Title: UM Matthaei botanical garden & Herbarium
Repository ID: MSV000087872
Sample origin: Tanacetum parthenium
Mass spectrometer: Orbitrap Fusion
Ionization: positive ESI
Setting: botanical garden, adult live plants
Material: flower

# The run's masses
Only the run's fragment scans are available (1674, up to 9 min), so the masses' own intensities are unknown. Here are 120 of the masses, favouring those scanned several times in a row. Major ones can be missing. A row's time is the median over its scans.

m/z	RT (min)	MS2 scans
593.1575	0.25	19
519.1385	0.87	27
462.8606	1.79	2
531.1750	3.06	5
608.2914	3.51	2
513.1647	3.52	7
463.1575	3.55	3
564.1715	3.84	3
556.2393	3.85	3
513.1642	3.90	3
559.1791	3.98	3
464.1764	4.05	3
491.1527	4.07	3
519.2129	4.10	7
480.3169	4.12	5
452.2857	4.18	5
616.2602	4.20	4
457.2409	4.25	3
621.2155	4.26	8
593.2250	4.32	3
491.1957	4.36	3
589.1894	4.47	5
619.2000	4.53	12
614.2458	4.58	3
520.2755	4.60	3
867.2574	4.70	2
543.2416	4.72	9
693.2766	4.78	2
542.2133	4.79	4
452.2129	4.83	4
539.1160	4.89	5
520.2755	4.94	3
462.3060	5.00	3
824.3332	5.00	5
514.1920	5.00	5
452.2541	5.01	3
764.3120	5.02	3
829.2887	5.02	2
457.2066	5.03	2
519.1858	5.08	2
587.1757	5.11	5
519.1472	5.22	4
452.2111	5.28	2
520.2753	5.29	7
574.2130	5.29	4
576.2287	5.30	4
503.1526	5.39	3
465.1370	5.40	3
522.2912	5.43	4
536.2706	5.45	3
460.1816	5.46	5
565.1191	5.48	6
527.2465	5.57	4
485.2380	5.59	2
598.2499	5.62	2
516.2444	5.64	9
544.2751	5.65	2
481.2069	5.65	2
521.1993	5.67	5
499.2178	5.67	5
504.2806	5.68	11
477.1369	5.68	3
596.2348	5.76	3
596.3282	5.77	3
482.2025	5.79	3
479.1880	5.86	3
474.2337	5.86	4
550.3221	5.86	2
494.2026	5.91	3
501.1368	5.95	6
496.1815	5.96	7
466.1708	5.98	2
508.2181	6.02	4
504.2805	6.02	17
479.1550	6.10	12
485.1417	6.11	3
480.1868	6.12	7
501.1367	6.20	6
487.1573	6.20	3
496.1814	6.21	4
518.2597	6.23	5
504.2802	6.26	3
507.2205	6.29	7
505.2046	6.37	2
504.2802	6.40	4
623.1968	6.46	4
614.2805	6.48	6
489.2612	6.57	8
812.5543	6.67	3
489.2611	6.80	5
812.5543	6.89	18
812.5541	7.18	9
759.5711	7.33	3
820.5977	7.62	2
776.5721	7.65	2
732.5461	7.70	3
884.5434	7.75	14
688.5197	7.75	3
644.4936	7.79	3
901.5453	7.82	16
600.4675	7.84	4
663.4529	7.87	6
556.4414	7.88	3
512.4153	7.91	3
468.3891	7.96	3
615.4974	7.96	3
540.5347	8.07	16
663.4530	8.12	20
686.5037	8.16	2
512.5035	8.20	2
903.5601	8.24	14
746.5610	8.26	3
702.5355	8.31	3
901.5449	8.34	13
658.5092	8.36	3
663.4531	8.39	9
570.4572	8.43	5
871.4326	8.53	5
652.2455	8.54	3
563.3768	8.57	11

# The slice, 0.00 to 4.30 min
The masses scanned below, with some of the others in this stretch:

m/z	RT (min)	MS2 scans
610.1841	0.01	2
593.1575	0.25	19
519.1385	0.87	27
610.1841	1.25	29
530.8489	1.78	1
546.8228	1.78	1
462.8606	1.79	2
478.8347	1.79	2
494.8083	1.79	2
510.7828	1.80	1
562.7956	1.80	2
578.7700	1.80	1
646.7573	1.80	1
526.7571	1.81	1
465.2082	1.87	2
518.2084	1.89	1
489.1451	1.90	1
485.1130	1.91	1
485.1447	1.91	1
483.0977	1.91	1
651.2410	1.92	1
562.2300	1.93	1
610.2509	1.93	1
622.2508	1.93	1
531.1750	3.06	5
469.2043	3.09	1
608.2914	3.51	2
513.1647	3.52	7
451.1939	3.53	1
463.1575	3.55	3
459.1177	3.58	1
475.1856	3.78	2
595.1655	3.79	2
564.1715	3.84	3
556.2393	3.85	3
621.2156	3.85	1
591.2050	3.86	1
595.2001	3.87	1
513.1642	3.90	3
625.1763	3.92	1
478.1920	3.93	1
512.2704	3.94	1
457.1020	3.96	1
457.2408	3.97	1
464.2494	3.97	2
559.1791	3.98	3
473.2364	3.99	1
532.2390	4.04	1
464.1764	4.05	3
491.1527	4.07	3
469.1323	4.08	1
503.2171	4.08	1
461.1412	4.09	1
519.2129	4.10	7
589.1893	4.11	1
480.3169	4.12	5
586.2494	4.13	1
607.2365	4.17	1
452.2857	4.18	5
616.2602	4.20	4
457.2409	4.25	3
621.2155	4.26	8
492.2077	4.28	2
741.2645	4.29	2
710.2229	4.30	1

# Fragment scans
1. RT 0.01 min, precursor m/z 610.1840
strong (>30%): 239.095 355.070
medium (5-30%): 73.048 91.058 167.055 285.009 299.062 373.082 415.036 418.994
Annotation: Likely siloxane background ion. (p = 0.95)

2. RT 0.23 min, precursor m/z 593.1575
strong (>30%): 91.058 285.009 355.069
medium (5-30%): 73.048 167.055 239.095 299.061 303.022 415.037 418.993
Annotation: Likely siloxane background ion. (p = 0.95)

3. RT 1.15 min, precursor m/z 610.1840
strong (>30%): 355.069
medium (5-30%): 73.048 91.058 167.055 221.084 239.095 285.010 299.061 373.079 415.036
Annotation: Likely siloxane background ion. (p = 0.95)

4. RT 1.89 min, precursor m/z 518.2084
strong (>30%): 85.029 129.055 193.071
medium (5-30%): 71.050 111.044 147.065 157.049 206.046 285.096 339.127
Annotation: C19H36NO15+; most likely C19H32O15 as [M+NH4]+. No structure assigned. (p = 0.99)

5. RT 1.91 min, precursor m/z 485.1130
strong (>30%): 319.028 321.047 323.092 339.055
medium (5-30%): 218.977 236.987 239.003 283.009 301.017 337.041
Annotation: Mass differences fit C6H10O4 to 339.055.

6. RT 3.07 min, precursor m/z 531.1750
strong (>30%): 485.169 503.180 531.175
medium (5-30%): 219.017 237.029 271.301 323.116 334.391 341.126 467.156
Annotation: Mass differences fit CO to 503.180, CH2O2 to 485.169. Tentative formulas, best first: C29H27N2O8+, score 0.39.

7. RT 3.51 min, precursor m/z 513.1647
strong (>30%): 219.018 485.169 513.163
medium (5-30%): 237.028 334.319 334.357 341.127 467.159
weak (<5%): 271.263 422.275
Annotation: Mass differences fit CO to 485.169, CH2O2 to 467.159. Tentative formulas, best first: C21H29N4O9S+, score 0.13.

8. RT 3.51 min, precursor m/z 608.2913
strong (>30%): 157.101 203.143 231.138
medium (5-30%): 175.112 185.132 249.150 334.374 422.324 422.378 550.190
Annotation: C27H46NO14+; most likely C27H42O14 as [M+NH4]+. No structure assigned. (p = 0.94)

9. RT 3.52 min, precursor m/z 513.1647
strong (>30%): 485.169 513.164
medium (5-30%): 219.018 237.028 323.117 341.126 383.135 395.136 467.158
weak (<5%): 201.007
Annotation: Mass differences fit CO to 485.169. Tentative formulas, best first: C21H29N4O9S+, score 0.13.

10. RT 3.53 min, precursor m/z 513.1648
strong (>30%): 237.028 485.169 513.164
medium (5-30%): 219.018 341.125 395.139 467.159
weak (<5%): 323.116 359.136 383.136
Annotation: Mass differences fit CO to 485.169, CH2O2 to 467.159. Tentative formulas, best first: C29H25N2O7+, score 0.33; C21H29N4O9S+, score 0.10.

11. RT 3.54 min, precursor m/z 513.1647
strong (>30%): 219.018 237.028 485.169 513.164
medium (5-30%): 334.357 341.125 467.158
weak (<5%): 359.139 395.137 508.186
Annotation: Mass differences fit CO to 485.169, CH2O2 to 467.158. Tentative formulas, best first: C29H25N2O7+, score 0.30; C21H29N4O9S+, score 0.13.

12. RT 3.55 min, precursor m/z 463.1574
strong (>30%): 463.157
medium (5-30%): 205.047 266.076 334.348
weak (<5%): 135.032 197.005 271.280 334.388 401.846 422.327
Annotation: Tentatively COc1cc(C(O)C(CO)Oc2c(OC)cc(C(O)C(O)CO)cc2OC)ccc1O (C21H28O10, [M+Na]+). A better scan would help confirm this. (p = 0.55).
Ranked candidates for C21H28O10 [M+Na]+:
COc1cc(C(O)C(CO)Oc2c(OC)cc(C(O)C(O)CO)cc2OC)ccc1O 55%
none of these 45%

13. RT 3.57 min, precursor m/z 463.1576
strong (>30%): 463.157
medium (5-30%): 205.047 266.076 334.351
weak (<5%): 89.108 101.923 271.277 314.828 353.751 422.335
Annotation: Tentatively COc1cc(C(O)C(CO)Oc2c(OC)cc(C(O)C(O)CO)cc2OC)ccc1O (C21H28O10, [M+Na]+). A better scan would help confirm this. (p = 0.55).
Ranked candidates for C21H28O10 [M+Na]+:
COc1cc(C(O)C(CO)Oc2c(OC)cc(C(O)C(O)CO)cc2OC)ccc1O 55%
none of these 45%

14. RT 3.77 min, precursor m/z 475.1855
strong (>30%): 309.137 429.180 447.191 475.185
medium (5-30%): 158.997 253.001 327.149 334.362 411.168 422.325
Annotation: Mass differences fit CO to 447.191, CH2O2 to 429.180, CH2O2 + H2O to 411.168.

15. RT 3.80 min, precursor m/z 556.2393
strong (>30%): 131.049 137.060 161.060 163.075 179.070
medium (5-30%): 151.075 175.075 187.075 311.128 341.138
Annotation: Tentatively COc1cc(C(OC2OC(CO)C(O)C(O)C2O)C(CO)Oc2ccc(C=CCO)cc2OC)ccc1O or a related isomer (C26H34O12, [M+NH4]+). (p = 0.53)

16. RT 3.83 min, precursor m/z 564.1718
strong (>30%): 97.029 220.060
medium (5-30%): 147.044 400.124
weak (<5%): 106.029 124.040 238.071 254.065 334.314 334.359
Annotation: Fragments: 220.060 C11H10NO4+, 147.044 C9H7O2+, 97.029 C5H5O2+. Composition C26H30NO13+; not identified further. (p = 0.98).
Ranked candidates for C26H29NO13 [M+H]+:
O=C(O)C=Cc1ccc(OC2OC(CO)C(O)C(O)C2OC2OCC(O)(COC(=O)c3cccnc3)C2O)cc1 (in silico) 11%
none of these 89%

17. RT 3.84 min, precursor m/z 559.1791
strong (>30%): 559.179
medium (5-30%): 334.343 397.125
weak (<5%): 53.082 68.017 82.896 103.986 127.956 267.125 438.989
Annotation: Mass differences fit C6H10O5 to 397.125. Ion formula probably C26H32NaO12+.

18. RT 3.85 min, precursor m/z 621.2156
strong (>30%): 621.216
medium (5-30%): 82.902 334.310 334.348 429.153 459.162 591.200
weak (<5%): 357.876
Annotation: Mass differences fit C6H10O5 to 459.162. Composition C28H38NaO14+; not identified further. A better scan would help confirm this.

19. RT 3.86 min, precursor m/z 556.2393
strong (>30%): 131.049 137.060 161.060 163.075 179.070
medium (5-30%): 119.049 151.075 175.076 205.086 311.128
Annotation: Tentatively COc1cc(C(OC2OC(CO)C(O)C(O)C2O)C(CO)Oc2ccc(C=CCO)cc2OC)ccc1O or a related isomer (C26H34O12, [M+NH4]+). (p = 0.53)

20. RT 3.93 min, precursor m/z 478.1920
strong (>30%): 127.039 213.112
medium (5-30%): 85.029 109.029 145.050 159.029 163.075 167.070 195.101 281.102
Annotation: C20H32NO12+; most likely C20H28O12 as [M+NH4]+. No structure assigned. (p = 0.97).
Ranked candidates for C20H28O12 [M+NH4]+:
COc1cc(CCCO)cc(OC)c1OC1OC(COC(=O)CC(=O)O)C(O)C(O)C1O (in silico) 13%
none of these 87%

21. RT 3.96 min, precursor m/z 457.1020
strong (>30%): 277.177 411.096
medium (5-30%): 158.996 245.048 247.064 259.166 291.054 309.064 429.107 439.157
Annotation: Mass differences fit CO to 429.107, CH2O2 to 411.096. Ion formula probably C20H18ClN6O5+. (p = 0.54)

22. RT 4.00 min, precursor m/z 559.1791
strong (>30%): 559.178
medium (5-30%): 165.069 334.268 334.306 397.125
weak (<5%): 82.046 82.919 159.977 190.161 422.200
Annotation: Mass differences fit C6H10O5 to 397.125. Ion formula probably C26H32NaO12+.

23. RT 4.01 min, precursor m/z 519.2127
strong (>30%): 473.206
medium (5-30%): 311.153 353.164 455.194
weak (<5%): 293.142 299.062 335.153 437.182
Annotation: Mass differences fit CH2O2 to 473.206. Tentative formulas, best first: C29H31N2O7+, score 0.76. Top candidate: [M+H]+ of C29H30N2O7. Under C29H31N2O7+: peaks explained: 473.206 C28H29N2O5+, 353.164 C24H21N2O+, 311.153 C22H19N2+.

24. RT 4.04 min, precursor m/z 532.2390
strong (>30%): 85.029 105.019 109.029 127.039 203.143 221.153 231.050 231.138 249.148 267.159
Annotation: C24H38NO12+; most likely C24H34O12 as [M+NH4]+. No structure assigned. (p = 0.97)

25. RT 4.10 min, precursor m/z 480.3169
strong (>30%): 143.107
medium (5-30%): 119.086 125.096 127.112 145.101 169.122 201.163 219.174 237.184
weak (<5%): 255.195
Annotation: C23H46NO9+; most likely C23H42O9 as [M+NH4]+. No structure assigned. (p = 0.82)

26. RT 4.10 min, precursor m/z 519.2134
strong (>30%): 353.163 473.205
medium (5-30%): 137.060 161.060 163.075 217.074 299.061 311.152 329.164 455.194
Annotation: Tentative formulas, best first: C29H31N2O7+, score 0.55. Top candidate: [M+H]+ of C29H30N2O7.

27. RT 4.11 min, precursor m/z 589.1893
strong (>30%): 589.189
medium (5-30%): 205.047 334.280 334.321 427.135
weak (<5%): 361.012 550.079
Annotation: Mass differences fit C6H10O5 to 427.135. Fragments: 427.135 C21H24NaO8+, 205.047 C9H10NaO4+. Ion formula probably C27H34NaO13+. (p = 0.80).
Ranked candidates for C27H34O13 [M+Na]+:
COc1cc(CC2C(=O)OCC2C(O)c2cc(OC)c(OC3OC(CO)C(O)C(O)C3O)c(OC)c2)ccc1O 36%
none of these 64%

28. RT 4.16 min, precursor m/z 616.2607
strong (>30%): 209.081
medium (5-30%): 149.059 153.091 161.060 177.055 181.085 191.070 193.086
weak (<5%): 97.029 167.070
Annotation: Assigned product ions: 209.081 C11H13O4+, 193.086 C11H13O3+. Tentatively COc1cc(C=CCO)cc(OC)c1OC(CO)C(O)c1cc(OC)c(OC2OC(CO)C(O)C(O)C2O)c(OC)c1 or a related isomer (C28H38O14, [M+NH4]+). (p = 0.52). Class: Lignan glycosides.
Ranked candidates for C28H38O14 [M+NH4]+:
COc1cc(C=CCO)cc(OC)c1OC(CO)C(O)c1cc(OC)c(OC2OC(CO)C(O)C(O)C2O)c(OC)c1 11%
COc1cc(C(O)C(COC2OC(CO)C(O)C(O)C2O)Oc2c(OC)cc(C=CCO)cc2OC)cc(OC)c1O 9%
COc1cc(C(O)C(CO)Oc2c(OC)cc(C=CCOC3OC(CO)C(O)C(O)C3O)cc2OC)cc(OC)c1O 4%
COc1cc(C(O)C(COC2C(O)OC(CO)C(O)C2O)Oc2c(OC)cc(C=CCO)cc2OC)cc(OC)c1O 3%
none of these 73%

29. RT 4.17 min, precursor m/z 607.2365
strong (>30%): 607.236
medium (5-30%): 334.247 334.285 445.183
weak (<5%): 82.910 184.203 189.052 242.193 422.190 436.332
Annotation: C28H40NaO13+; most likely C28H40O13 as [M+Na]+. No structure assigned. This ion alone may not settle the call. (p = 0.92)

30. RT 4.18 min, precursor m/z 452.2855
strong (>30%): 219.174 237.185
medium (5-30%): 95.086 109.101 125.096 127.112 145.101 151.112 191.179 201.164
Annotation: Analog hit: Atractyloside A | CC(C)(OC1OC(CO)C(O)C(O)C1O)C1CCC(O)(CO)C2CC(=O)C(C)(O)C2C1 | [M+NH4]+ | delta -13.9793 | +H2 -O. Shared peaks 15, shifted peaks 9. So [M+NH4]+ of C21H38O9. The link is tentative.

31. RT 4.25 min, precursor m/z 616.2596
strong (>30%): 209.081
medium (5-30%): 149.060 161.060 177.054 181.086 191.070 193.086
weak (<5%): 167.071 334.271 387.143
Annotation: Tentatively COc1cc(C=CCO)cc(OC)c1OC(CO)C(O)c1cc(OC)c(OC2OC(CO)C(O)C(O)C2O)c(OC)c1 or a related isomer (C28H38O14, [M+NH4]+). (p = 0.52). Class: Lignan glycosides.
Ranked candidates for C28H38O14 [M+NH4]+:
COc1cc(C=CCO)cc(OC)c1OC(CO)C(O)c1cc(OC)c(OC2OC(CO)C(O)C(O)C2O)c(OC)c1 11%
COc1cc(C(O)C(COC2OC(CO)C(O)C(O)C2O)Oc2c(OC)cc(C=CCO)cc2OC)cc(OC)c1O 9%
COc1cc(C(O)C(CO)Oc2c(OC)cc(C=CCOC3OC(CO)C(O)C(O)C3O)cc2OC)cc(OC)c1O 4%
COc1cc(C(O)C(COC2C(O)OC(CO)C(O)C2O)Oc2c(OC)cc(C=CCO)cc2OC)cc(OC)c1O 3%
none of these 73%

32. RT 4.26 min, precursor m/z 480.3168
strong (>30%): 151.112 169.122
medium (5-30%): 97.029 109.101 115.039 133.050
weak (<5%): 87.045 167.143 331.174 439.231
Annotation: C23H46NO9+; most likely C23H42O9 as [M+NH4]+. No structure assigned. A better scan would help confirm this. (p = 0.82)

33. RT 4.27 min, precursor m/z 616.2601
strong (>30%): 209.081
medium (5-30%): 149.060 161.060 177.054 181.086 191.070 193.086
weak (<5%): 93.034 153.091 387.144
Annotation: Tentatively COc1cc(C=CCO)cc(OC)c1OC(CO)C(O)c1cc(OC)c(OC2OC(CO)C(O)C(O)C2O)c(OC)c1 or a related isomer (C28H38O14, [M+NH4]+). (p = 0.52).
Ranked candidates for C28H38O14 [M+NH4]+:
COc1cc(C=CCO)cc(OC)c1OC(CO)C(O)c1cc(OC)c(OC2OC(CO)C(O)C(O)C2O)c(OC)c1 11%
COc1cc(C(O)C(COC2OC(CO)C(O)C(O)C2O)Oc2c(OC)cc(C=CCO)cc2OC)cc(OC)c1O 9%
COc1cc(C(O)C(CO)Oc2c(OC)cc(C=CCOC3OC(CO)C(O)C(O)C3O)cc2OC)cc(OC)c1O 4%
COc1cc(C(O)C(COC2C(O)OC(CO)C(O)C2O)Oc2c(OC)cc(C=CCO)cc2OC)cc(OC)c1O 3%
none of these 73%

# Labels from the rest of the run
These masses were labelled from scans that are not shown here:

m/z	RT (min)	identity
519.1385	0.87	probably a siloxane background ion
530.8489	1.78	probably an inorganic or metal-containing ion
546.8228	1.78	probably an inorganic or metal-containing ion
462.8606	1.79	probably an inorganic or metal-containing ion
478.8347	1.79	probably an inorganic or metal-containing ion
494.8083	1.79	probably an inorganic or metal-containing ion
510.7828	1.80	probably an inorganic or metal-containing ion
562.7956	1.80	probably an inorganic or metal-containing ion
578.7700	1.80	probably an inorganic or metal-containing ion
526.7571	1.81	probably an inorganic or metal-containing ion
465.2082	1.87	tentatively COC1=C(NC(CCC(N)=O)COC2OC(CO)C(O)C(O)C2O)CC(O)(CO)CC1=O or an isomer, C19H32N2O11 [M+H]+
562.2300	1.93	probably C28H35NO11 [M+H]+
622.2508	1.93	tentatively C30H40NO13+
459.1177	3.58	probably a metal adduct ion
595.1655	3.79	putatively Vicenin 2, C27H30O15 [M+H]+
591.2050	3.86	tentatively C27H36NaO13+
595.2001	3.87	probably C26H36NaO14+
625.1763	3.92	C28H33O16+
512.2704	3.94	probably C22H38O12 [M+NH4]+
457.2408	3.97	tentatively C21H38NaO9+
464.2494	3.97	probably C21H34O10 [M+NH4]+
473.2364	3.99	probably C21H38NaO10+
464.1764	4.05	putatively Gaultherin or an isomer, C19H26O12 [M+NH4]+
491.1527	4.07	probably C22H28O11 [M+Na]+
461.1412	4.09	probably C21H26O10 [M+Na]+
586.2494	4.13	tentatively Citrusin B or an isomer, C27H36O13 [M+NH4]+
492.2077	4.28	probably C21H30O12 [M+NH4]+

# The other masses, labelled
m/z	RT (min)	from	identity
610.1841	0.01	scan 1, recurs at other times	probably a siloxane background ion (perhaps background, or a peak's tail)
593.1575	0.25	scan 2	probably a siloxane background ion
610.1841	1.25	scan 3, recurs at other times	probably a siloxane background ion (perhaps background, or a peak's tail)
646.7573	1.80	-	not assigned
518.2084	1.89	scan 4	probably C19H32O15 [M+NH4]+
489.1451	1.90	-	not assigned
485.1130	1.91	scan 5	not assigned
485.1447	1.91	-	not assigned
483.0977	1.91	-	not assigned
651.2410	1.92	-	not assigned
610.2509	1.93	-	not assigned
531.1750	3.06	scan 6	not assigned
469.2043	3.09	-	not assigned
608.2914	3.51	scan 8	probably C27H42O14 [M+NH4]+
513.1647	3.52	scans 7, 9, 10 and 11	not assigned
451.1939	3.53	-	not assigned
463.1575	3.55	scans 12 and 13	tentatively COc1cc(C(O)C(CO)Oc2c(OC)cc(C(O)C(O)CO)cc2OC)ccc1O, C21H28O10 [M+Na]+
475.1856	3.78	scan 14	not assigned
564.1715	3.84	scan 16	C26H30NO13+
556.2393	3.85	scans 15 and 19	tentatively COc1cc(C(OC2OC(CO)C(O)C(O)C2O)C(CO)Oc2ccc(C=CCO)cc2OC)ccc1O or an isomer, C26H34O12 [M+NH4]+
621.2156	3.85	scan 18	probably C28H38NaO14+
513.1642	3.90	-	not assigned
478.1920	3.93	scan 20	probably C20H28O12 [M+NH4]+
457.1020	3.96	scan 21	tentatively C20H18ClN6O5+
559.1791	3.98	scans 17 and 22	tentatively C26H32NaO12+
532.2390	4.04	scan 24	probably C24H34O12 [M+NH4]+
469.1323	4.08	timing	probably [M+Na]+ of the molecule that gives 464.1764 (putatively Gaultherin or an isomer)
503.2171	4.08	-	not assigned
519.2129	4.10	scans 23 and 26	not assigned
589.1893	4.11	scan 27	tentatively C27H34NaO13+
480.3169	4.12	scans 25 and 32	probably C23H42O9 [M+NH4]+
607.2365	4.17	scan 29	probably C28H40O13 [M+Na]+
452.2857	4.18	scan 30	probably C21H38O9 [M+NH4]+
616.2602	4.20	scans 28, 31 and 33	tentatively COc1cc(C=CCO)cc(OC)c1OC(CO)C(O)c1cc(OC)c(OC2OC(CO)C(O)C(O)C2O)c(OC)c1 or an isomer, C28H38O14 [M+NH4]+
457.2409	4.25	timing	probably [M+Na]+ of the molecule that gives 452.2857 (C21H38O9)
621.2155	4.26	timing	probably [M+Na]+ of the molecule that gives 616.2602 (C28H38O14)
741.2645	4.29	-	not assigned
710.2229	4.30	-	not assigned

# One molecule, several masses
- At 4.05 min, 2 masses probably come from one molecule, putatively Gaultherin or an isomer (C19H26O12): 464.1764 [M+NH4]+ and 469.1323 [M+Na]+.
- At 4.18 min, 2 masses probably come from one molecule, C21H38O9: 452.2857 [M+NH4]+ and 457.2409 [M+Na]+.
- At 4.20 min, 2 masses probably come from one molecule, tentatively COc1cc(C=CCO)cc(OC)c1OC(CO)C(O)c1cc(OC)c(OC2OC(CO)C(O)C(O)C2O)c(OC)c1 or an isomer (C28H38O14): 616.2602 [M+NH4]+ and 621.2155 [M+Na]+.